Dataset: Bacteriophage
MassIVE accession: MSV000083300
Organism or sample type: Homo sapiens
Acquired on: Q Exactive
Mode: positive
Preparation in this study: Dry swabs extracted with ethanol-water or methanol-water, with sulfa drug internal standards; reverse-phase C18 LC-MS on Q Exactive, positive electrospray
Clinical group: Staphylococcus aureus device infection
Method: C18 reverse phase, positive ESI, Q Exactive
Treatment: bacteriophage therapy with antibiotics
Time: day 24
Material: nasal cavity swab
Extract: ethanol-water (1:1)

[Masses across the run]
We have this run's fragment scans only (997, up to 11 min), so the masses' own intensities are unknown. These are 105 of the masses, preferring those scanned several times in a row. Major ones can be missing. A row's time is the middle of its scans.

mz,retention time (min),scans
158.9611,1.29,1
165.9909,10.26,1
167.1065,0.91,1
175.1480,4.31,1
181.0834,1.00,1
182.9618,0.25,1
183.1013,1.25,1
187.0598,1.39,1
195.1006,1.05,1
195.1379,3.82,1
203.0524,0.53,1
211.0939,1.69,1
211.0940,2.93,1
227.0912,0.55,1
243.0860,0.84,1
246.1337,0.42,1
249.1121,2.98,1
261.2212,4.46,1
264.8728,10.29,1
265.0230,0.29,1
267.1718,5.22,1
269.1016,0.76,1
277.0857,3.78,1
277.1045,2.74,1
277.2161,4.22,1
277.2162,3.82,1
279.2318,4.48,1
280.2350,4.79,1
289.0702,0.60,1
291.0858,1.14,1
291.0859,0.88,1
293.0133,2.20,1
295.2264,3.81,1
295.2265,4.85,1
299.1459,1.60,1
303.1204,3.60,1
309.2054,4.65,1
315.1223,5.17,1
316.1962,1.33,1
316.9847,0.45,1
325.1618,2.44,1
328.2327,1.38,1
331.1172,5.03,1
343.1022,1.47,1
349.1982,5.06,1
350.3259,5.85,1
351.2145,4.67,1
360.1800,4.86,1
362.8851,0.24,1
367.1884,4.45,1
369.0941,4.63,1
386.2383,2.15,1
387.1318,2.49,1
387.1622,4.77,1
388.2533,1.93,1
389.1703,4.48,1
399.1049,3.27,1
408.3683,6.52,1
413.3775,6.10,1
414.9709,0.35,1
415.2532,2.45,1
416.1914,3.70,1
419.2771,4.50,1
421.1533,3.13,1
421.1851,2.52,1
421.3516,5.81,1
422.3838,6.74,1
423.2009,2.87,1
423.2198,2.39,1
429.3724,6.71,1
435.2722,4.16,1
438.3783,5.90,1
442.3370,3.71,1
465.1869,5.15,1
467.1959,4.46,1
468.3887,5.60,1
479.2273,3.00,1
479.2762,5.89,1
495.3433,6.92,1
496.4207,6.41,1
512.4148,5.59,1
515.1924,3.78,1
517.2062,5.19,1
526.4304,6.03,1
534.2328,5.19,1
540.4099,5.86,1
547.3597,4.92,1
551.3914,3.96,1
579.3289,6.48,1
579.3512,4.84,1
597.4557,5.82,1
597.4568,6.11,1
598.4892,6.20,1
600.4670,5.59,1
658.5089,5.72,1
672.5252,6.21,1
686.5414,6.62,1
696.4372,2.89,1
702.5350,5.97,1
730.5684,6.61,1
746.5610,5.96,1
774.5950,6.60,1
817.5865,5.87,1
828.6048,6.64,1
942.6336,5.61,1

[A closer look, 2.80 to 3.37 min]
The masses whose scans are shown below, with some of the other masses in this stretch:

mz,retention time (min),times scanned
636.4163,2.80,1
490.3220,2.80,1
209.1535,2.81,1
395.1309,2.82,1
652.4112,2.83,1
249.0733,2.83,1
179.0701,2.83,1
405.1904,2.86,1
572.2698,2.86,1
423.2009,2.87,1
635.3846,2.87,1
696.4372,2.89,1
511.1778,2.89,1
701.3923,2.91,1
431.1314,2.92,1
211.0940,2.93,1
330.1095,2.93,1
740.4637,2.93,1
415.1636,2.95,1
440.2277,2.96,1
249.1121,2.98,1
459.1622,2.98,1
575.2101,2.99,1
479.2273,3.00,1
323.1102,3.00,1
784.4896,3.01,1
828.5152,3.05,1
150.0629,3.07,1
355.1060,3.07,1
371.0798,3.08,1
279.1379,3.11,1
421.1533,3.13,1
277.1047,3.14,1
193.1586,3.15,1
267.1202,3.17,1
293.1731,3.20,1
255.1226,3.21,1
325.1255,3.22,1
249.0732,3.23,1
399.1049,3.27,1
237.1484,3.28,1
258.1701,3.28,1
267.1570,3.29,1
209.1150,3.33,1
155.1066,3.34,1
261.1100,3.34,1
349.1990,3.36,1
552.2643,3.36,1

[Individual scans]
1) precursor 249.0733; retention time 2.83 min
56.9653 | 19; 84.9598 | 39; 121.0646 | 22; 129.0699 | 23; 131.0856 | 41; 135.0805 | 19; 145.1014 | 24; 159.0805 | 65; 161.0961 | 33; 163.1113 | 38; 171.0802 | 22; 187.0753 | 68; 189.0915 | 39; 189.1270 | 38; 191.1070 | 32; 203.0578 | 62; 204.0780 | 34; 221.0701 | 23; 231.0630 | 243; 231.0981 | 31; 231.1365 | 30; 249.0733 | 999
Ion C11H14NaO5+, likely [M+Na]+ of C11H14O5; structure open.

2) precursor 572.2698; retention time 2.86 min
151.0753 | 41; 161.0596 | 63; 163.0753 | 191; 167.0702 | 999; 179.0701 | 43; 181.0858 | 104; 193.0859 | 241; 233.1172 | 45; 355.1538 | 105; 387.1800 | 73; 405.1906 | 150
Tentatively Ssioriside, COc1cc(CC(CO)C(COC2OCC(O)C(O)C2O)Cc2cc(OC)c(O)c(OC)c2)cc(OC)c1O or a related isomer (C27H38O12, [M+NH4]+).
Peak formulas, by exact mass: 405.1906 C22H29O7+ | 233.1172 C14H17O3+ | 193.0859 C11H13O3+ | 181.0858 C10H13O3+ | 179.0701 C10H11O3+ | 167.0702 C9H11O3+ | 163.0753 C10H11O2+ | 161.0596 C10H9O2+ | 151.0753 C9H11O2+

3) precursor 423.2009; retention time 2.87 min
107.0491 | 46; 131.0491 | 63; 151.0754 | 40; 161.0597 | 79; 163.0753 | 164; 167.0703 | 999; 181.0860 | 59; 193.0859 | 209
[M+H]+ of C22H30O8; best candidate, uncertain: 5,5'-Dimethoxysecoisolariciresinol, COc1cc(CC(CO)C(CO)Cc2cc(OC)c(O)c(OC)c2)cc(OC)c1O. Likely class: Dibenzylbutane lignans.
Chance of each structure for C22H30O8 [M+H]+: 5,5'-Dimethoxysecoisolariciresinol, COc1cc(CC(CO)C(CO)Cc2cc(OC)c(O)c(OC)c2)cc(OC)c1O 0.56 | COc1cc(CC(O)C(O)CC(O)CCc2cc(OC)c(O)c(OC)c2)ccc1O 0.04 | other 0.40
Peak formulas, by exact mass: 193.0859 C11H13O3+ | 181.0860 C10H13O3+ | 167.0703 C9H11O3+ | 163.0753 C10H11O2+ | 161.0597 C10H9O2+ | 151.0754 C9H11O2+ | 131.0491 C9H7O+ | 107.0491 C7H7O+

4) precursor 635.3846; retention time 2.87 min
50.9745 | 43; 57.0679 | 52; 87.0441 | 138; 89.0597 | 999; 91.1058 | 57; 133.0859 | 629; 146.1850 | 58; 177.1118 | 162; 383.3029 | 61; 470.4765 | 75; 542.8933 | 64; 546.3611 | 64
[M+H]+ of C28H58O15, probably HO-PEG14-OH, OCCOCCOCCOCCOCCOCCOCCOCCOCCOCCOCCOCCOCCOCCO. Likely class: Organooxygen compounds.
Chance of each structure for C28H58O15 [M+H]+: HO-PEG14-OH, OCCOCCOCCOCCOCCOCCOCCOCCOCCOCCOCCOCCOCCOCCO 0.81 | other 0.19
Peak formulas, by exact mass: 177.1118 C8H17O4+ (*CCOCCOCCOCCO) | 133.0859 C6H13O3+ (*CCOCCOCCO) | 89.0597 C4H9O2+ (*CCOCCO) | 87.0441 C4H7O2+

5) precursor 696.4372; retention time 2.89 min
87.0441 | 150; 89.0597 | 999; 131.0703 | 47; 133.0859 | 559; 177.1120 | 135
[M+NH4]+ of C30H62O16, probably HO-PEG15-OH, OCCOCCOCCOCCOCCOCCOCCOCCOCCOCCOCCOCCOCCOCCOCCO. Likely class: Organooxygen compounds.
Chance of each structure for C30H62O16 [M+NH4]+: HO-PEG15-OH, OCCOCCOCCOCCOCCOCCOCCOCCOCCOCCOCCOCCOCCOCCOCCO 0.89 | other 0.11
Peak formulas, by exact mass: 177.1120 C8H17O4+ (*CCOCCOCCOCCO) | 133.0859 C6H13O3+ (*CCOCCOCCO) | 131.0703 C6H11O3+ | 89.0597 C4H9O2+ (*CCOCCO) | 87.0441 C4H7O2+

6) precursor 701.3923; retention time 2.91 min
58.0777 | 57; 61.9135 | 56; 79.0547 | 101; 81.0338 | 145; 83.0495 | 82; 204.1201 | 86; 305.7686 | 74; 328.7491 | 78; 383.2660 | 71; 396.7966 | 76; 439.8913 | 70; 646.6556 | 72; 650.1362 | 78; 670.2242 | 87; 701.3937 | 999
Appears at about the same time as scan 5, and the two masses fit one molecule, C30H62O16, as [M+NH4]+ there and [M+Na]+ here. The ion is then C30H62NaO16+.

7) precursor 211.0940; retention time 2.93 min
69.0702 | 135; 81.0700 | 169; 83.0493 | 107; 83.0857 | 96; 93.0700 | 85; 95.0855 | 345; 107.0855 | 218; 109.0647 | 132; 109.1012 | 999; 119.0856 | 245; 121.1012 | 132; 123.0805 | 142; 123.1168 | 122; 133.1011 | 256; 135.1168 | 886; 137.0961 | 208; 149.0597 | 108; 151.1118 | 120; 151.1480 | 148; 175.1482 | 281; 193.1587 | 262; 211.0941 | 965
Ion C9H16NaO4+, likely [M+Na]+ of C9H16O4; structure open.
Chance of each structure for C9H16O4 [M+Na]+: Azelaic acid, O=C(O)CCCCCCCC(=O)O 0.11 | 4,6-dihydroxy-3,5,7-trimethyloxepan-2-one, CC1OC(=O)C(C)C(O)C(C)C1O 0.04 | other 0.85
Peak formulas, by exact mass: 211.0941 C9H16NaO4+ (precursor) | 137.0961 C9H13O+ | 123.0805 C8H11O+ | 119.0856 C9H11+ | 109.1012 C8H13+ | 109.0647 C7H9O+ | 107.0855 C8H11+ | 95.0855 C7H11+ | 93.0700 C7H9+ | 83.0857 C6H11+ | 83.0493 C5H7O+ | 81.0700 C6H9+ | 69.0702 C5H9+

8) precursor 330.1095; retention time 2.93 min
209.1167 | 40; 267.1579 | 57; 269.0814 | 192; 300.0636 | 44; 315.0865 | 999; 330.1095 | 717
Reads as metal adduct ion.

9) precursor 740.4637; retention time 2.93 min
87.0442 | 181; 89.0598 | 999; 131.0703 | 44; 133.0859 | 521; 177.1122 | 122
[M+NH4]+ of C32H66O17, probably HO-PEG16-OH, OCCOCCOCCOCCOCCOCCOCCOCCOCCOCCOCCOCCOCCOCCOCCOCCO. Likely class: Organooxygen compounds.
Chance of each structure for C32H66O17 [M+NH4]+: HO-PEG16-OH, OCCOCCOCCOCCOCCOCCOCCOCCOCCOCCOCCOCCOCCOCCOCCOCCO 0.84 | other 0.16
Peak formulas, by exact mass: 177.1122 C8H17O4+ (*CCOCCOCCOCCO) | 133.0859 C6H13O3+ (*CCOCCOCCO) | 131.0703 C6H11O3+ | 89.0598 C4H9O2+ (*CCOCCO) | 87.0442 C4H7O2+

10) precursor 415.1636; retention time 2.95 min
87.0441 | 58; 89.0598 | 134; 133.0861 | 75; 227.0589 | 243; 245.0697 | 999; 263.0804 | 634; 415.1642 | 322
Low-mass fragments fit 133.0861 C6H13O3+, 89.0598 C4H9O2+, 87.0441 C4H7O2+. Ranked ion formulas (unconfirmed): C17H27N4O6S+ 0.12.

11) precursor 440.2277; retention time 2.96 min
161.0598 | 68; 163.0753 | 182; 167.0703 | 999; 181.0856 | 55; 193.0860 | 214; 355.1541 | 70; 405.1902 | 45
[M+NH4]+ of C22H30O8; best candidate, uncertain: 5,5'-Dimethoxysecoisolariciresinol, COc1cc(CC(CO)C(CO)Cc2cc(OC)c(O)c(OC)c2)cc(OC)c1O. Likely class: Dibenzylbutane lignans.
Chance of each structure for C22H30O8 [M+NH4]+: 5,5'-Dimethoxysecoisolariciresinol, COc1cc(CC(CO)C(CO)Cc2cc(OC)c(O)c(OC)c2)cc(OC)c1O 0.54 | other 0.46
Peak formulas, by exact mass: 405.1902 C22H29O7+ loss of H2O + NH3 | 355.1541 C21H23O5+ | 193.0860 C11H13O3+ | 181.0856 C10H13O3+ | 167.0703 C9H11O3+ | 163.0753 C10H11O2+ | 161.0598 C10H9O2+

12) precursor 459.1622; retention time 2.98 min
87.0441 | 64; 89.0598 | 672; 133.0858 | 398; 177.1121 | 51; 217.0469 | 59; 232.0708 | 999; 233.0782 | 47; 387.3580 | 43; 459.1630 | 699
[M+Na]+ of C22H28O9; best candidate, uncertain: COc1cc(C(O)C(CO)Oc2c(OC)cc(C=CCO)cc2OC)cc(OC)c1O.
Chance of each structure for C22H28O9 [M+Na]+: COc1cc(C(O)C(CO)Oc2c(OC)cc(C=CCO)cc2OC)cc(OC)c1O 0.52 | other 0.48
Peak formulas, by exact mass: 459.1630 C22H28NaO9+ (precursor) | 233.0782 C11H14NaO4+ | 232.0708 C11H13NaO4+• | 217.0469 C10H10NaO4+ | 177.1121 C8H17O4+ | 133.0858 C6H13O3+ | 89.0598 C4H9O2+ | 87.0441 C4H7O2+

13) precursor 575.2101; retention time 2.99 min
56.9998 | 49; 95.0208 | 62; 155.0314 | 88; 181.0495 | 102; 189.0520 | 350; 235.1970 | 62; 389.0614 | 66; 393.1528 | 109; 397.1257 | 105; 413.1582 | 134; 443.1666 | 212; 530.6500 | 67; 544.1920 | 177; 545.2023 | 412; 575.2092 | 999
Ion C27H36NaO12+, likely [M+Na]+ of C27H36O12; structure open.
Chance of each structure for C27H36O12 [M+Na]+: Lyoniside, COc1cc(C2c3c(cc(OC)c(O)c3OC)CC(CO)C2COC2OCC(O)C(O)C2O)cc(OC)c1O 0.17 | Prupaside, COc1cc(CC2COC(c3cc(OC)c(O)c(OC)c3)C2COC2OCC(O)C(O)C2O)cc(OC)c1O 0.05 | COc1cc(C2c3c(cc(OC)c(OC4OCC(O)C(O)C4O)c3OC)CC(CO)C2CO)cc(OC)c1O 0.04 | other 0.74
Peak formulas, by exact mass: 575.2092 C27H36NaO12+ (precursor) | 544.1920 C26H33NaO11+• | 443.1666 C22H28NaO8+ | 397.1257 C20H22NaO7+ | 189.0520 C9H10NaO3+ | 181.0495 C9H9O4+ | 155.0314 C5H8NaO4+

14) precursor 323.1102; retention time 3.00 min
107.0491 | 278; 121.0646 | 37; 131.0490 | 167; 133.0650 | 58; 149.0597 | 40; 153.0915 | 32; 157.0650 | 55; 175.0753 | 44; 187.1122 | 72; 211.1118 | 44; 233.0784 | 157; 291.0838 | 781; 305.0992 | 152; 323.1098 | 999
Mass differences fit H2O to 305.0992, CH4O to 291.0838. Ranked ion formulas (unconfirmed): C14H20NaO7+ 0.79. If right, neutral C14H20O7, [M+Na]+. Under C14H20NaO7+: assigned ions: 305.0992 C14H18NaO6+, 291.0838 C13H16NaO6+, 233.0784 C11H14NaO4+, 187.1122 C13H15O+, 175.0753 C11H11O2+, 157.0650 C11H9O+, 153.0915 C9H13O2+, 149.0597 C9H9O2+, 133.0650 C9H9O+, 131.0490 C9H7O+, 121.0646 C8H9O+, 107.0491 C7H7O+.

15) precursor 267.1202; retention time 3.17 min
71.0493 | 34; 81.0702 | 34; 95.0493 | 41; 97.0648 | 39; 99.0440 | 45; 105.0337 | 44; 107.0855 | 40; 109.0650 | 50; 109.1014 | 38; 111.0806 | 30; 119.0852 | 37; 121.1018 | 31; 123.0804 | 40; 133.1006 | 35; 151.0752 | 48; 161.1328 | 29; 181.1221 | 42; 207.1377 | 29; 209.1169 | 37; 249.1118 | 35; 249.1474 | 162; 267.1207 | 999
Ion C12H20NaO5+, likely [M+Na]+ of C12H20O5; structure open. A better scan would help confirm this.
Peak formulas, by exact mass: 267.1207 C12H20NaO5+ (precursor) | 209.1169 C12H17O3+ | 181.1221 C11H17O2+ loss of CH3NaO3 | 151.0752 C9H11O2+ | 133.1006 C10H13+ | 123.0804 C8H11O+ | 121.1018 C9H13+ | 119.0852 C9H11+ | 111.0806 C7H11O+ | 109.1014 C8H13+ | 109.0650 C7H9O+ | 107.0855 C8H11+ | 105.0337 C7H5O+ | 99.0440 C5H7O2+ | 97.0648 C6H9O+ | 95.0493 C6H7O+ | 81.0702 C6H9+ | 71.0493 C4H7O+

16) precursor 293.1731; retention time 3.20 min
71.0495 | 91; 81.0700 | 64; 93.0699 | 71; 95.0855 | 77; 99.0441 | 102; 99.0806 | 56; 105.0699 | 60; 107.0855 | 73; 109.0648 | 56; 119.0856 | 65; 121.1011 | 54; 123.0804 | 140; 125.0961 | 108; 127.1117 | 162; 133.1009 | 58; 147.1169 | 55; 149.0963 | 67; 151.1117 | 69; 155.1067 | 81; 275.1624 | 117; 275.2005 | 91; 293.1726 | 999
Mass differences fit H2O to 275.1624. Low-mass fragments fit 155.1067 C9H15O2+, 151.1117 C10H15O+, 149.0963 C10H13O+, 147.1169 C11H15+, 133.1009 C10H13+, 127.1117 C8H15O+, 125.0961 C8H13O+, 123.0804 C8H11O+, 121.1011 C9H13+, 119.0856 C9H11+, 109.0648 C7H9O+, 107.0855 C8H11+, 105.0699 C8H9+, 99.0806 C6H11O+, 99.0441 C5H7O2+, 95.0855 C7H11+, 93.0699 C7H9+, 81.0700 C6H9+, 71.0495 C4H7O+.

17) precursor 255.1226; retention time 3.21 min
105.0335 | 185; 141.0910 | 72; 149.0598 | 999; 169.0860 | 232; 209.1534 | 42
[M+H]+ of C13H18O5, probably 2-[2-(2-hydroxyethoxy)ethoxy]ethyl benzoate, O=C(OCCOCCOCCO)c1ccccc1. Likely class: Benzene and substituted derivatives.
Chance of each structure for C13H18O5 [M+H]+: 2-[2-(2-hydroxyethoxy)ethoxy]ethyl benzoate, O=C(OCCOCCOCCO)c1ccccc1 0.77 | other 0.23
Peak formulas, by exact mass: 169.0860 C9H13O3+ loss of C4H6O2 | 149.0598 C9H9O2+ (*CCOC(=O)c1ccccc1) | 141.0910 C8H13O2+ | 105.0335 C7H5O+ benzoyl

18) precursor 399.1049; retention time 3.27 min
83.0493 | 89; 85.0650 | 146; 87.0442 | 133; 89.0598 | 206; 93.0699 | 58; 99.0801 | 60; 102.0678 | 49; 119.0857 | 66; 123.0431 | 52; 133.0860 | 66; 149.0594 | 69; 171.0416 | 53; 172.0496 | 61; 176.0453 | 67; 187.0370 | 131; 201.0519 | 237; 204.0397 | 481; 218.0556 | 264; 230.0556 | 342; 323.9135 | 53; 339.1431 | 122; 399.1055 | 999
Best ion formula, uncertain: C19H20NaO8+.
Peak formulas, by exact mass: 399.1055 C19H20NaO8+ (precursor) | 230.0556 C11H11NaO4+• | 218.0556 C10H11NaO4+• | 204.0397 C9H9NaO4+• | 201.0519 C10H10NaO3+ | 187.0370 C9H8NaO3+ | 176.0453 C8H9NaO3+• | 172.0496 C9H9NaO2+• | 171.0416 C9H8NaO2+ | 149.0594 C9H9O2+ | 133.0860 C6H13O3+ | 123.0431 C7H7O2+ | 119.0857 C9H11+ | 99.0801 C6H11O+ | 93.0699 C7H9+ | 89.0598 C4H9O2+ | 87.0442 C4H7O2+ | 85.0650 C5H9O+ | 83.0493 C5H7O+

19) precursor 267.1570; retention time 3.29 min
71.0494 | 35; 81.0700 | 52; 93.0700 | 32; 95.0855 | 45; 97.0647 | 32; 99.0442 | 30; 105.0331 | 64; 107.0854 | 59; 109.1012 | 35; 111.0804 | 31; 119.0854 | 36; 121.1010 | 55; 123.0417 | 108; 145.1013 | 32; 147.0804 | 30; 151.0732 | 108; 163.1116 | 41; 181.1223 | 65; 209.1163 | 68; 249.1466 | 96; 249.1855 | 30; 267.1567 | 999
Best ion formula, uncertain: C13H24NaO4+. This spectrum alone may not be enough to confirm it.
Chance of each structure for C13H24O4 [M+Na]+: Brassylic acid, O=C(O)CCCCCCCCCCCC(=O)O 0.23 | CC(C)C(O)C1(C)CCC(C(=O)O)C(C)(C)O1 0.03 | other 0.74
Peak formulas, by exact mass: 267.1567 C13H24NaO4+ (precursor) | 249.1466 C13H22NaO3+ loss of H2O | 181.1223 C11H17O2+ | 163.1116 C11H15O+ | 151.0732 C7H12NaO2+ | 147.0804 C10H11O+ | 145.1013 C11H13+ | 123.0417 C5H8NaO2+ | 121.1010 C9H13+ | 119.0854 C9H11+ | 111.0804 C7H11O+ | 109.1012 C8H13+ | 107.0854 C8H11+ | 105.0331 C7H5O+ | 99.0442 C5H7O2+ | 97.0647 C6H9O+ | 95.0855 C7H11+ | 93.0700 C7H9+ | 81.0700 C6H9+ | 71.0494 C4H7O+

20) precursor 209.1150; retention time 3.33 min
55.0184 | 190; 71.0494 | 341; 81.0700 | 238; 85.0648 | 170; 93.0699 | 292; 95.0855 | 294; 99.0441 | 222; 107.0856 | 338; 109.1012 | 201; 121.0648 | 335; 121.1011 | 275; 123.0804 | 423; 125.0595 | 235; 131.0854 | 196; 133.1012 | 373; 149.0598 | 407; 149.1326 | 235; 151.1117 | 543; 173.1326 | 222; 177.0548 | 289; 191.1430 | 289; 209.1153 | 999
Best ion formula, uncertain: C10H18NaO3+. This spectrum alone may not be enough to confirm it.
Peak formulas, by exact mass: 209.1153 C10H18NaO3+ (precursor) | 151.1117 C10H15O+ | 133.1012 C10H13+ | 131.0854 C10H11+ | 125.0595 C7H9O2+ | 123.0804 C8H11O+ | 121.1011 C9H13+ | 121.0648 C8H9O+ | 109.1012 C8H13+ | 107.0856 C8H11+ | 99.0441 C5H7O2+ | 95.0855 C7H11+ | 93.0699 C7H9+ | 85.0648 C5H9O+ | 81.0700 C6H9+ | 71.0494 C4H7O+ | 55.0184 C3H3O+

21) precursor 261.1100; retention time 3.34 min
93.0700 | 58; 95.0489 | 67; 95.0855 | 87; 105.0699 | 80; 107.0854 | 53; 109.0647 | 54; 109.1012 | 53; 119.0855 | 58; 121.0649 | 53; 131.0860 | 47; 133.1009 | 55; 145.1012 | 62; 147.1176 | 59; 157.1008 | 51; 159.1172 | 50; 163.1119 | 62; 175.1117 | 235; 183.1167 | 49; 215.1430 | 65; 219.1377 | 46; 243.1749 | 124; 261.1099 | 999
Ion C13H18NaO4+, likely [M+Na]+ of C13H18O4; structure open. A better scan would help confirm this.
Peak formulas, by exact mass: 261.1099 C13H18NaO4+ (precursor) | 175.1117 C12H15O+ loss of CH3NaO3 | 163.1119 C11H15O+ loss of C2H3NaO3 | 159.1172 C12H15+ | 157.1008 C12H13+ | 147.1176 C11H15+ | 145.1012 C11H13+ | 133.1009 C10H13+ | 131.0860 C10H11+ | 121.0649 C8H9O+ | 119.0855 C9H11+ | 109.1012 C8H13+ | 109.0647 C7H9O+ | 107.0854 C8H11+ | 105.0699 C8H9+ | 95.0855 C7H11+ | 95.0489 C6H7O+ | 93.0700 C7H9+

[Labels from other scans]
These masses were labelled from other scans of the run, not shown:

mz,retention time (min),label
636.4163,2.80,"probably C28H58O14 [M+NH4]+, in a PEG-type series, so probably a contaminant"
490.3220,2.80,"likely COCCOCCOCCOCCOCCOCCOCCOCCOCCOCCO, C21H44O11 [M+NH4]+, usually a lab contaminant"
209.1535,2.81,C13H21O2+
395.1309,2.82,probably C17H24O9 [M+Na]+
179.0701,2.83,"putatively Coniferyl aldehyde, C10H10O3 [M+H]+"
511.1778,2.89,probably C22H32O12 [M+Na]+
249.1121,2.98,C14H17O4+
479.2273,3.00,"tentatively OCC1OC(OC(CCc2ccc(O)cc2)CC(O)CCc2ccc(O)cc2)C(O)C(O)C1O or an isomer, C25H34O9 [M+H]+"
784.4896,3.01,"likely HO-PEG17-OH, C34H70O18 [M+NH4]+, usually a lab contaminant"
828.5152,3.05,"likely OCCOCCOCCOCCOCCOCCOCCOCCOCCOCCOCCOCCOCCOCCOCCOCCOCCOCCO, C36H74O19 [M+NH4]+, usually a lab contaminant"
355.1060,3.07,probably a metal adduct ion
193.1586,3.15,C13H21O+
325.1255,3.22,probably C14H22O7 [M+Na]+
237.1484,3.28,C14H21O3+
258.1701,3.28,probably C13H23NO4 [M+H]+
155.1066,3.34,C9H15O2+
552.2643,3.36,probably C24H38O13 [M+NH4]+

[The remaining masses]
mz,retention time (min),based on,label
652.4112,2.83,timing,"probably [M+NH4]+ of the molecule that gives 635.3846 (likely HO-PEG14-OH), usually a lab contaminant"
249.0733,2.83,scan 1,probably C11H14O5 [M+Na]+
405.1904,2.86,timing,"probably [M+H-H2O]+ of the molecule that gives 423.2009 (tentatively 5,5'-Dimethoxysecoisolariciresinol)"
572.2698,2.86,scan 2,"tentatively Ssioriside or an isomer, C27H38O12 [M+NH4]+"
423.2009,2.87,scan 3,"tentatively 5,5'-Dimethoxysecoisolariciresinol, C22H30O8 [M+H]+"
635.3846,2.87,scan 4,"likely HO-PEG14-OH, C28H58O15 [M+H]+, usually a lab contaminant"
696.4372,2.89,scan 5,"likely HO-PEG15-OH, C30H62O16 [M+NH4]+, usually a lab contaminant"
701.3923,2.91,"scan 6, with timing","probably [M+Na]+ of the molecule that gives 696.4372 (likely HO-PEG15-OH), usually a lab contaminant"
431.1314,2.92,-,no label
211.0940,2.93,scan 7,probably C9H16O4 [M+Na]+
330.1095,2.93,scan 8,probably a metal adduct ion
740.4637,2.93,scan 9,"likely HO-PEG16-OH, C32H66O17 [M+NH4]+, usually a lab contaminant"
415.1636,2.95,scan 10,no label
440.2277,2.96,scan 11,"tentatively 5,5'-Dimethoxysecoisolariciresinol, C22H30O8 [M+NH4]+"
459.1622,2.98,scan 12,"tentatively COc1cc(C(O)C(CO)Oc2c(OC)cc(C=CCO)cc2OC)cc(OC)c1O, C22H28O9 [M+Na]+"
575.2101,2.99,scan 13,probably C27H36O12 [M+Na]+
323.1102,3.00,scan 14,no label
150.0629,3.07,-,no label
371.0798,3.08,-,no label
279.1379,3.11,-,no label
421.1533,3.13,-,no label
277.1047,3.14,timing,"probably [M+Na]+ of the molecule that gives 255.1226 (likely 2-[2-(2-hydroxyethoxy)ethoxy]ethyl benzoate), usually a lab contaminant"
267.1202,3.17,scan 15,probably C12H20O5 [M+Na]+
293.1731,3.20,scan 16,no label
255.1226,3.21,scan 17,"likely 2-[2-(2-hydroxyethoxy)ethoxy]ethyl benzoate, C13H18O5 [M+H]+, usually a lab contaminant"
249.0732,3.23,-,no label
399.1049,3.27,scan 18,tentatively C19H20NaO8+
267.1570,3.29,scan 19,tentatively C13H24NaO4+
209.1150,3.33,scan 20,tentatively C10H18NaO3+
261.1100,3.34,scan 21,probably C13H18O4 [M+Na]+
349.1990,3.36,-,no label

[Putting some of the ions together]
- At 2.87 min, 2 masses probably come from one molecule, tentatively 5,5'-Dimethoxysecoisolariciresinol (C22H30O8): 423.2009 [M+H]+ and 405.1904 [M+H-H2O]+.
- At 2.87 min, 2 masses probably come from one molecule, likely HO-PEG14-OH (C28H58O15), usually a lab contaminant: 635.3846 [M+H]+ and 652.4112 [M+NH4]+.
- At 2.89 min, 2 masses probably come from one molecule, likely HO-PEG15-OH (C30H62O16), usually a lab contaminant: 696.4372 [M+NH4]+ and 701.3923 [M+Na]+.
- At 3.21 min, 2 masses probably come from one molecule, likely 2-[2-(2-hydroxyethoxy)ethoxy]ethyl benzoate (C13H18O5), usually a lab contaminant: 255.1226 [M+H]+ and 277.1047 [M+Na]+.